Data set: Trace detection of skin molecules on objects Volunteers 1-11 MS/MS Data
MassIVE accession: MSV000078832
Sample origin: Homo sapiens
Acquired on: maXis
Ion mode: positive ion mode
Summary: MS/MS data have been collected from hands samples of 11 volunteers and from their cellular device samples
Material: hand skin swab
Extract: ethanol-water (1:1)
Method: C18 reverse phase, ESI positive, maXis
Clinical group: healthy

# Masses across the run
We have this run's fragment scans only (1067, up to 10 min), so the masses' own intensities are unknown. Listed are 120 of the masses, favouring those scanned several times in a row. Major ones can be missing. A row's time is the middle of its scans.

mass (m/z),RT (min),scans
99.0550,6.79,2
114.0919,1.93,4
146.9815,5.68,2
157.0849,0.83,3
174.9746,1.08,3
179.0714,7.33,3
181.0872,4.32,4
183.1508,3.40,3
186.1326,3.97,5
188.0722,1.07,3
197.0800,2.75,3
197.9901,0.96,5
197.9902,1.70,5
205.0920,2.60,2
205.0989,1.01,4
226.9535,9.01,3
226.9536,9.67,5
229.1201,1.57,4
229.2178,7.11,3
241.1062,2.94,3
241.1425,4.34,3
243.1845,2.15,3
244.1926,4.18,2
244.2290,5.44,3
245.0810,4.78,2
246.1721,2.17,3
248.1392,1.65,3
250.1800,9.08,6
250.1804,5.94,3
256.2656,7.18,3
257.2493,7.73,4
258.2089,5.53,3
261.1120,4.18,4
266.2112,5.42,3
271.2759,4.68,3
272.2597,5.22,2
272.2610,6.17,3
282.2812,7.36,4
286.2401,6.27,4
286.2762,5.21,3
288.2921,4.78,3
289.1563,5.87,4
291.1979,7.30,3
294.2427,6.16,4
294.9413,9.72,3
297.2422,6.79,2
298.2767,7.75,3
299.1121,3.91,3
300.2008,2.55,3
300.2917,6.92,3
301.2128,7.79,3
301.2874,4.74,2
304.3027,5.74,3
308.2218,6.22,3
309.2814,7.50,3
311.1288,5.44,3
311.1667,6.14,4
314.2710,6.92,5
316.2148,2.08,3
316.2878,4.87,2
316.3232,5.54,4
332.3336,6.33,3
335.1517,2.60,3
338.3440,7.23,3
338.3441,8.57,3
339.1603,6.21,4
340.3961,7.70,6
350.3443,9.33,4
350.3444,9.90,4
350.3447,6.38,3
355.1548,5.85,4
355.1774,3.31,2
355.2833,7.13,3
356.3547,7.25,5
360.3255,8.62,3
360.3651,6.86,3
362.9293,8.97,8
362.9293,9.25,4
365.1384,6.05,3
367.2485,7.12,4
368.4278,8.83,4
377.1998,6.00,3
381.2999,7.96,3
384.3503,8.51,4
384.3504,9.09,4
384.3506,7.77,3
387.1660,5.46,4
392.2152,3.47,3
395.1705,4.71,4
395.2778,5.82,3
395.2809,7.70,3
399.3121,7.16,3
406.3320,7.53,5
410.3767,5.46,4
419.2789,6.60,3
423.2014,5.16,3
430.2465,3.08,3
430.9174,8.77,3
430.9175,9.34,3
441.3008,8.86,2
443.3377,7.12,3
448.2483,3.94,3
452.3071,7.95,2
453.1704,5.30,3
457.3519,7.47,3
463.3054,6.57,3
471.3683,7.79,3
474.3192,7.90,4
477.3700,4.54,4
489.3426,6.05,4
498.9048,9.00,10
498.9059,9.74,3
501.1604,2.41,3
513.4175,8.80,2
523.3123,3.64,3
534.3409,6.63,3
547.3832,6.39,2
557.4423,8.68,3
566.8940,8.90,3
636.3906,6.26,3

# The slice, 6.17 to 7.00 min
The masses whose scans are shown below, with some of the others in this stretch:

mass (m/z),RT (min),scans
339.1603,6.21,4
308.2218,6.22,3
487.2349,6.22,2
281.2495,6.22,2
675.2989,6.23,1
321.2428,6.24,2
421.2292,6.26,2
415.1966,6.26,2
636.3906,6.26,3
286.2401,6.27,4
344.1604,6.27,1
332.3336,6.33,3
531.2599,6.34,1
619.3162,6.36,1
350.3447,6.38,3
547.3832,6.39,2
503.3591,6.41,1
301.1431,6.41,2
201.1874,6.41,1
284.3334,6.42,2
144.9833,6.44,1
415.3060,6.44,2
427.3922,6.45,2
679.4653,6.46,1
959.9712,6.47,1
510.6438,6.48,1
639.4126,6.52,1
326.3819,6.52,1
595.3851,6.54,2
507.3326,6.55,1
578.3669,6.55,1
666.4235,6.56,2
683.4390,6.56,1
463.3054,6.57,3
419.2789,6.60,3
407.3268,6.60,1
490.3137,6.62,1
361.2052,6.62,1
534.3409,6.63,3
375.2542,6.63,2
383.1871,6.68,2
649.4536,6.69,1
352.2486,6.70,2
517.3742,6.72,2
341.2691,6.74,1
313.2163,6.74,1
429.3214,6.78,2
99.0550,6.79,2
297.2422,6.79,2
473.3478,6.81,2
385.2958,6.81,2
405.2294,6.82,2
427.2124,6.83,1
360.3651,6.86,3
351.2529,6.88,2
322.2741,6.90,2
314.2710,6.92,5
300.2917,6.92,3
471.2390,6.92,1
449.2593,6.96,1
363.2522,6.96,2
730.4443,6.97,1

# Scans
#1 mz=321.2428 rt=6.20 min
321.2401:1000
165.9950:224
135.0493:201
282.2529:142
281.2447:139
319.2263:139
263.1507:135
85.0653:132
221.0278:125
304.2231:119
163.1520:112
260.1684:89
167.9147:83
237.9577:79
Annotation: Tentative composition C18H34NaO3+. This ion alone may not settle the call.

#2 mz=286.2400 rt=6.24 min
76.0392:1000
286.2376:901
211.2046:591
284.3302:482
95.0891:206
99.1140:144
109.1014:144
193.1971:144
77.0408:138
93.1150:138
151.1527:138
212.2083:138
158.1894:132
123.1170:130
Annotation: Tentatively Gly-C14:0, CCCCCCCCCCCCCC(=O)NCC(=O)O or a related isomer (C16H31NO3, [M+H]+).

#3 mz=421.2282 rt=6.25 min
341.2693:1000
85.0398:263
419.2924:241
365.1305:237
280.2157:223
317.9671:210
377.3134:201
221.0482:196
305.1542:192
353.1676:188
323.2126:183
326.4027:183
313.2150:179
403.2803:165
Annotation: Tentative composition C18H38NaO7S+. A better scan would help confirm this.

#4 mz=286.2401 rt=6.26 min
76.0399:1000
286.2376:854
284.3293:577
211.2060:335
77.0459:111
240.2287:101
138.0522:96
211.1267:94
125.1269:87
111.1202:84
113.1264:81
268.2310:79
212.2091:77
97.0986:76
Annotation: Likely Gly-C14:0, CCCCCCCCCCCCCC(=O)NCC(=O)O or a close isomer (C16H31NO3, [M+H]+). (p = 0.90). Likely class: Carboxylic acids and derivatives.
Peaks:
286.2376 = C16H32NO3+ (precursor)
211.2060 = C14H27O+ loss of C2H5NO2
76.0399 = C2H6NO2+
Candidates for C16H31NO3 [M+H]+, with the chance of each:
Gly-C14:0, CCCCCCCCCCCCCC(=O)NCC(=O)O (32%)
other (68%)

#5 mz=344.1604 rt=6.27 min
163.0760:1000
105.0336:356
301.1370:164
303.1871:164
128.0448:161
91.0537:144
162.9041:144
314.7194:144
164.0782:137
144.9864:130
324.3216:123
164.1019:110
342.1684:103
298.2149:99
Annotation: Tentatively Di(propylene glycol) dibenzoate, CC(COCC(C)OC(=O)c1ccccc1)OC(=O)c1ccccc1 or a related isomer (C20H22O5, [M+H]+). The selected precursor is its M+1 isotope peak. (p = 0.67)

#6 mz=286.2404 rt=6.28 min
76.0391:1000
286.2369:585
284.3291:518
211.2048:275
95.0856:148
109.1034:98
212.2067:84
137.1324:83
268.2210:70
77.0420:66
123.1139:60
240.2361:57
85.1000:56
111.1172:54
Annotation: Likely Gly-C14:0, CCCCCCCCCCCCCC(=O)NCC(=O)O or a close isomer (C16H31NO3, [M+H]+). (p = 0.84). Likely class: Carboxylic acids and derivatives. A better scan would help confirm this.
Peaks:
286.2369 = C16H32NO3+ (precursor)
211.2048 = C14H27O+ loss of C2H5NO2
137.1324 = C10H17+ loss of C6H15NO3
111.1172 = C8H15+ loss of C8H17NO3
95.0856 = C7H11+ loss of C9H21NO3
85.1000 = C6H13+
76.0391 = C2H6NO2+
Candidates for C16H31NO3 [M+H]+, with the chance of each:
Gly-C14:0, CCCCCCCCCCCCCC(=O)NCC(=O)O (29%)
other (71%)

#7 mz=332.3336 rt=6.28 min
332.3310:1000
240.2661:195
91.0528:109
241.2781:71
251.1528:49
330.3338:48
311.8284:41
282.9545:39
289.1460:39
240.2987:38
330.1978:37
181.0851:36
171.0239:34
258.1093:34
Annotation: Composition C23H42N+; not identified further.

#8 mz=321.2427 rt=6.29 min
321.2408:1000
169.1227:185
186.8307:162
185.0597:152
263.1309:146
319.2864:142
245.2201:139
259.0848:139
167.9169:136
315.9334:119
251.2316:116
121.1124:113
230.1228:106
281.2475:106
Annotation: Tentative composition C18H34NaO3+. This ion alone may not settle the call.

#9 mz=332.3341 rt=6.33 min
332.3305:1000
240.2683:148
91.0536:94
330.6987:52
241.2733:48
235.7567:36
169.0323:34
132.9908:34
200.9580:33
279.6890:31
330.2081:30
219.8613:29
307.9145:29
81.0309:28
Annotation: Tentatively Benzyl-dimethyl-tetradecylammonium, CCCCCCCCCCCCCC[N+](C)(C)Cc1ccccc1 or a related isomer (C23H42N, [M]+).

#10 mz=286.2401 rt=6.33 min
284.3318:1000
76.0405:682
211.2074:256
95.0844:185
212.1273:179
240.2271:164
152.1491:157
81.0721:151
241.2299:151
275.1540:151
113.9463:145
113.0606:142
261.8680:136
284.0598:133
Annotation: Fragments with one fitting formula: 113.0606 C6H9O2+. No formula scored well. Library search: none.

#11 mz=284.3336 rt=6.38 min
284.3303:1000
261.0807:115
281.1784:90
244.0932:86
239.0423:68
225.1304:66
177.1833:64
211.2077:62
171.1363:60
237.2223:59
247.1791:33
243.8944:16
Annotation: Tentative composition C19H42N+.

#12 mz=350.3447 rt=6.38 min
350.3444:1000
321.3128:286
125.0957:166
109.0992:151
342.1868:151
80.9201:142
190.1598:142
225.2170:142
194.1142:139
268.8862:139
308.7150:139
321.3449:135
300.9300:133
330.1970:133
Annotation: Tentative composition C23H44NO+.

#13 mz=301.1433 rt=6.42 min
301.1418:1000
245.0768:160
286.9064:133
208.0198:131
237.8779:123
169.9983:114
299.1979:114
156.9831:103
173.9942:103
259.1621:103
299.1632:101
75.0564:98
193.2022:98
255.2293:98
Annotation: Tentative composition C16H22NaO4+.

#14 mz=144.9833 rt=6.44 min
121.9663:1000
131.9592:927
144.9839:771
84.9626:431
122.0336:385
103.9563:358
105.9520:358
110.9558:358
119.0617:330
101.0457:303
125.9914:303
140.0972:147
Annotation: Probably not a sample metabolite as such: iron adduct ion, FeC3H7NO2+. A better scan would help confirm this. (p = 0.94)

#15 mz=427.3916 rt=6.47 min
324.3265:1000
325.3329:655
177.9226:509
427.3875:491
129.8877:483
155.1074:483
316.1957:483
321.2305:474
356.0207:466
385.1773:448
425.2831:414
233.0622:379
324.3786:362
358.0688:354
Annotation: Composition C25H51N2O3+; not identified further. A better scan would help confirm this. Some main peaks are unassigned, so the spectrum may be mixed.

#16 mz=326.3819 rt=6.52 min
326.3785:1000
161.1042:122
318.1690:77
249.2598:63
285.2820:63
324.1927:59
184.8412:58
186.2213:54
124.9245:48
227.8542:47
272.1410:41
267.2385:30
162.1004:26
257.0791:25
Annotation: Tentative composition C22H48N+. A better scan would help confirm this.

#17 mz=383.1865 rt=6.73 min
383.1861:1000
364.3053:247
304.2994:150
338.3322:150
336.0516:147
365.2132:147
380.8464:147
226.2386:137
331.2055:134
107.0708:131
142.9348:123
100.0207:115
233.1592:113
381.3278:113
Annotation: Fragments with one fitting formula: 107.0708 C4H11O3+. No formula scored well. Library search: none.

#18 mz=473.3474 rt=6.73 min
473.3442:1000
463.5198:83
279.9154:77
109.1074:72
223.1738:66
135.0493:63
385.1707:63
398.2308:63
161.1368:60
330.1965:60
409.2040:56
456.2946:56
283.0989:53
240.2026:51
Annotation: Tentative composition C24H50NaO7+. This ion alone may not settle the call.

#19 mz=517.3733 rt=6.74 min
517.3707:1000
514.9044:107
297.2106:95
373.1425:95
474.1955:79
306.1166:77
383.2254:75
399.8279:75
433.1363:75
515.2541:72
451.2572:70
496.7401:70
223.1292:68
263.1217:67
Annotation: Tentative composition C26H54NaO8+. This ion alone may not settle the call.

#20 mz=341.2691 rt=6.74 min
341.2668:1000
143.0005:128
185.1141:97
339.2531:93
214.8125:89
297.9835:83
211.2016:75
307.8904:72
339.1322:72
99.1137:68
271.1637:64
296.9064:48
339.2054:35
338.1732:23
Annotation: Composition C18H38NaO4+; not identified further. This ion alone may not settle the call.

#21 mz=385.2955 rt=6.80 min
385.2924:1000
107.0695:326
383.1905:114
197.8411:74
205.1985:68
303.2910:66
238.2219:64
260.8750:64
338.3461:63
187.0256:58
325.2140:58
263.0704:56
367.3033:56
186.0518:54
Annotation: Tentative composition C20H42NaO5+. This ion alone may not settle the call.

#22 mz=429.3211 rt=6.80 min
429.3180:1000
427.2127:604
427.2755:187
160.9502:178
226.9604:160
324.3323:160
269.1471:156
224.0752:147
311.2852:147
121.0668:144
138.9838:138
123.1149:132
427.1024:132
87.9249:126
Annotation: Tentative composition C22H46NaO6+. This ion alone may not settle the call. Some main peaks are unassigned, so the spectrum may be mixed.

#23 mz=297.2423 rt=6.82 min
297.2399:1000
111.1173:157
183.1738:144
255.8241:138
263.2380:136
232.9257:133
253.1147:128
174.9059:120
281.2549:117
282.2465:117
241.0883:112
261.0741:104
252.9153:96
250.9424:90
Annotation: Tentative composition C16H34NaO3+. This ion alone may not settle the call.

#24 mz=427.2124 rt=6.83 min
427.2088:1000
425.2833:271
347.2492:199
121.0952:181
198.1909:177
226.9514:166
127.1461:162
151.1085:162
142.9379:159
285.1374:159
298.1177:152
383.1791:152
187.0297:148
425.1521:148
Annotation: Tentative composition C23H32NaO6+. Some main peaks are unassigned, so the spectrum may be mixed.

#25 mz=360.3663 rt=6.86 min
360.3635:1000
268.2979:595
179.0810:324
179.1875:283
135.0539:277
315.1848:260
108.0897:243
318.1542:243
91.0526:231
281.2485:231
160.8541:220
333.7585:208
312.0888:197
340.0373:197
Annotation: Tentatively Cetalkonium, CCCCCCCCCCCCCCCC[N+](C)(C)Cc1ccccc1 or a related isomer (C25H46N, [M]+). Some main peaks are unassigned, so the spectrum may be mixed.

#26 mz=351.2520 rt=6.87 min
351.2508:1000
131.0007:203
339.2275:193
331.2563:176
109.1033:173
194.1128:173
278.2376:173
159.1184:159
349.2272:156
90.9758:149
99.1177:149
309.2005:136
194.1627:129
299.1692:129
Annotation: Tentative composition C19H36NaO4+. This ion alone may not settle the call. Some main peaks are unassigned, so the spectrum may be mixed.

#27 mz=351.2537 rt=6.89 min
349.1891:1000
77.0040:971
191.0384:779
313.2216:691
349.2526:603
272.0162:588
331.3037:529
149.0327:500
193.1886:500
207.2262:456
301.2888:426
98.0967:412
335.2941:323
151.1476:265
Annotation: Tentative composition C19H36NaO4+. This ion alone may not settle the call.

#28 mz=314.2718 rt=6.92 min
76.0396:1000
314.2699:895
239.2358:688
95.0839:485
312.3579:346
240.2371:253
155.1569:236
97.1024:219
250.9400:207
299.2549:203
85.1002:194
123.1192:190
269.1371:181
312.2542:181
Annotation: [M+H]+ of C18H35NO3: N-palmitoylglycine, CCCCCCCCCCCCCCCC(=O)NCC(=O)O, or an isomer much like it.

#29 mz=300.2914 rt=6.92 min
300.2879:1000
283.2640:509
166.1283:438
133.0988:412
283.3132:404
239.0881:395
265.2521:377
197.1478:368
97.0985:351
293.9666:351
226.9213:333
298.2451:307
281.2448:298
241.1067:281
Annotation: Composition C18H38NO2+; not identified further. Some main peaks are unassigned, so the spectrum may be mixed.

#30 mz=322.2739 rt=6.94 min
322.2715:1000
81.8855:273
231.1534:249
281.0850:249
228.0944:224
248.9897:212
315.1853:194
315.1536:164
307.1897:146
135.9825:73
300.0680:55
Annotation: Composition C18H37NNaO2+; not identified further. This ion alone may not settle the call.

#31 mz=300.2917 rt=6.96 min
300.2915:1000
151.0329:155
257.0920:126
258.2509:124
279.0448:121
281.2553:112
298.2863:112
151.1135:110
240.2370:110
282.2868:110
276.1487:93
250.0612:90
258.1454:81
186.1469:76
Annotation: Tentative composition C18H38NO2+.

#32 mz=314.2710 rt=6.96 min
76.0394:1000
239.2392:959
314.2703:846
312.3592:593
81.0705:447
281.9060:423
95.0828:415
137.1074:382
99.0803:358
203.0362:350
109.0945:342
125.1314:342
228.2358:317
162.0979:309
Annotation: Tentatively N-palmitoylglycine, CCCCCCCCCCCCCCCC(=O)NCC(=O)O or a related isomer (C18H35NO3, [M+H]+).

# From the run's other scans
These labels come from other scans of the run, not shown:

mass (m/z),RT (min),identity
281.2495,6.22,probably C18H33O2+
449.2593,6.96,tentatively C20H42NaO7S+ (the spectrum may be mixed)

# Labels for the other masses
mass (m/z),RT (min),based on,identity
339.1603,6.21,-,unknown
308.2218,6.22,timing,probably [M+Na]+ of the molecule that gives 286.2401 (likely Gly-C14:0 or an isomer)
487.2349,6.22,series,"likely a PEG-type polymer or detergent, one of a series with steps of C2H4O"
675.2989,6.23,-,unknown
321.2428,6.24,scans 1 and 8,tentatively C18H34NaO3+
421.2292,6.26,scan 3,tentatively C18H38NaO7S+
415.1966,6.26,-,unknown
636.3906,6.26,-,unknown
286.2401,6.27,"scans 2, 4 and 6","likely Gly-C14:0 or an isomer, C16H31NO3 [M+H]+"
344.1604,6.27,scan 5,perhaps an isotope peak of C20H23O5+
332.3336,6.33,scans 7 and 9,"tentatively Benzyl-dimethyl-tetradecylammonium or an isomer, C23H42N [M]+, usually a lab contaminant"
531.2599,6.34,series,"likely a PEG-type polymer or detergent, one of a series with steps of C2H4O"
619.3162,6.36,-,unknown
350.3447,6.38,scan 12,tentatively C23H44NO+
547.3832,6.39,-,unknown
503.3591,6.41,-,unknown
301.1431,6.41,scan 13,tentatively C16H22NaO4+
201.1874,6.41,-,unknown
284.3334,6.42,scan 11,tentatively C19H42N+
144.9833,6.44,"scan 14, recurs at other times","probably an iron adduct ion (perhaps background, or a peak's tail)"
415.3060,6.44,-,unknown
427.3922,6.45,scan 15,probably C25H51N2O3+ (the spectrum may be mixed)
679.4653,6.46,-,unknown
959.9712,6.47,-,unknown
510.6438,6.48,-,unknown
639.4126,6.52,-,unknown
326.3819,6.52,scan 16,tentatively C22H48N+
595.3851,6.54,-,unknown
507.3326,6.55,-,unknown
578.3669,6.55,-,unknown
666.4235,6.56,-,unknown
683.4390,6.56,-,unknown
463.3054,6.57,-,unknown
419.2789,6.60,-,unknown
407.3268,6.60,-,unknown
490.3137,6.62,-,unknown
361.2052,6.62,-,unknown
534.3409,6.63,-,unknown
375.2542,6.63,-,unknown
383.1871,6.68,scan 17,unknown
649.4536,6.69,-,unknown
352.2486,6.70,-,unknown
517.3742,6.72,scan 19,"tentatively C26H54NaO8+, in a PEG-type series, so probably a contaminant"
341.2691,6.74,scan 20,"probably C18H38NaO4+, in a PEG-type series, so probably a contaminant"
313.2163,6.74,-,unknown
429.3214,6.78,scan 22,"tentatively C22H46NaO6+ (the spectrum may be mixed), in a PEG-type series, so probably a contaminant"
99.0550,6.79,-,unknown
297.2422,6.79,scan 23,"tentatively C16H34NaO3+, in a PEG-type series, so probably a contaminant"
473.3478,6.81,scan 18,"tentatively C24H50NaO7+, in a PEG-type series, so probably a contaminant"
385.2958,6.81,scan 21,"tentatively C20H42NaO5+, in a PEG-type series, so probably a contaminant"
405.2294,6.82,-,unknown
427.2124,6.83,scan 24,tentatively C23H32NaO6+ (the spectrum may be mixed)
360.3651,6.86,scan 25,"tentatively Cetalkonium or an isomer, C25H46N [M]+ (the spectrum may be mixed), usually a lab contaminant"
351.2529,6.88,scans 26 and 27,tentatively C19H36NaO4+ (the spectrum may be mixed)
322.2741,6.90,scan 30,probably C18H37NNaO2+
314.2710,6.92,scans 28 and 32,"likely N-palmitoylglycine or an isomer, C18H35NO3 [M+H]+"
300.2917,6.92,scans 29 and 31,probably C18H38NO2+ (the spectrum may be mixed)
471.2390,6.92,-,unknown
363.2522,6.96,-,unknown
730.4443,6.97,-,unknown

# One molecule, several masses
- At 6.27 min, 2 masses probably come from one molecule, likely Gly-C14:0 or an isomer (C16H31NO3): 286.2401 [M+H]+ and 308.2218 [M+Na]+.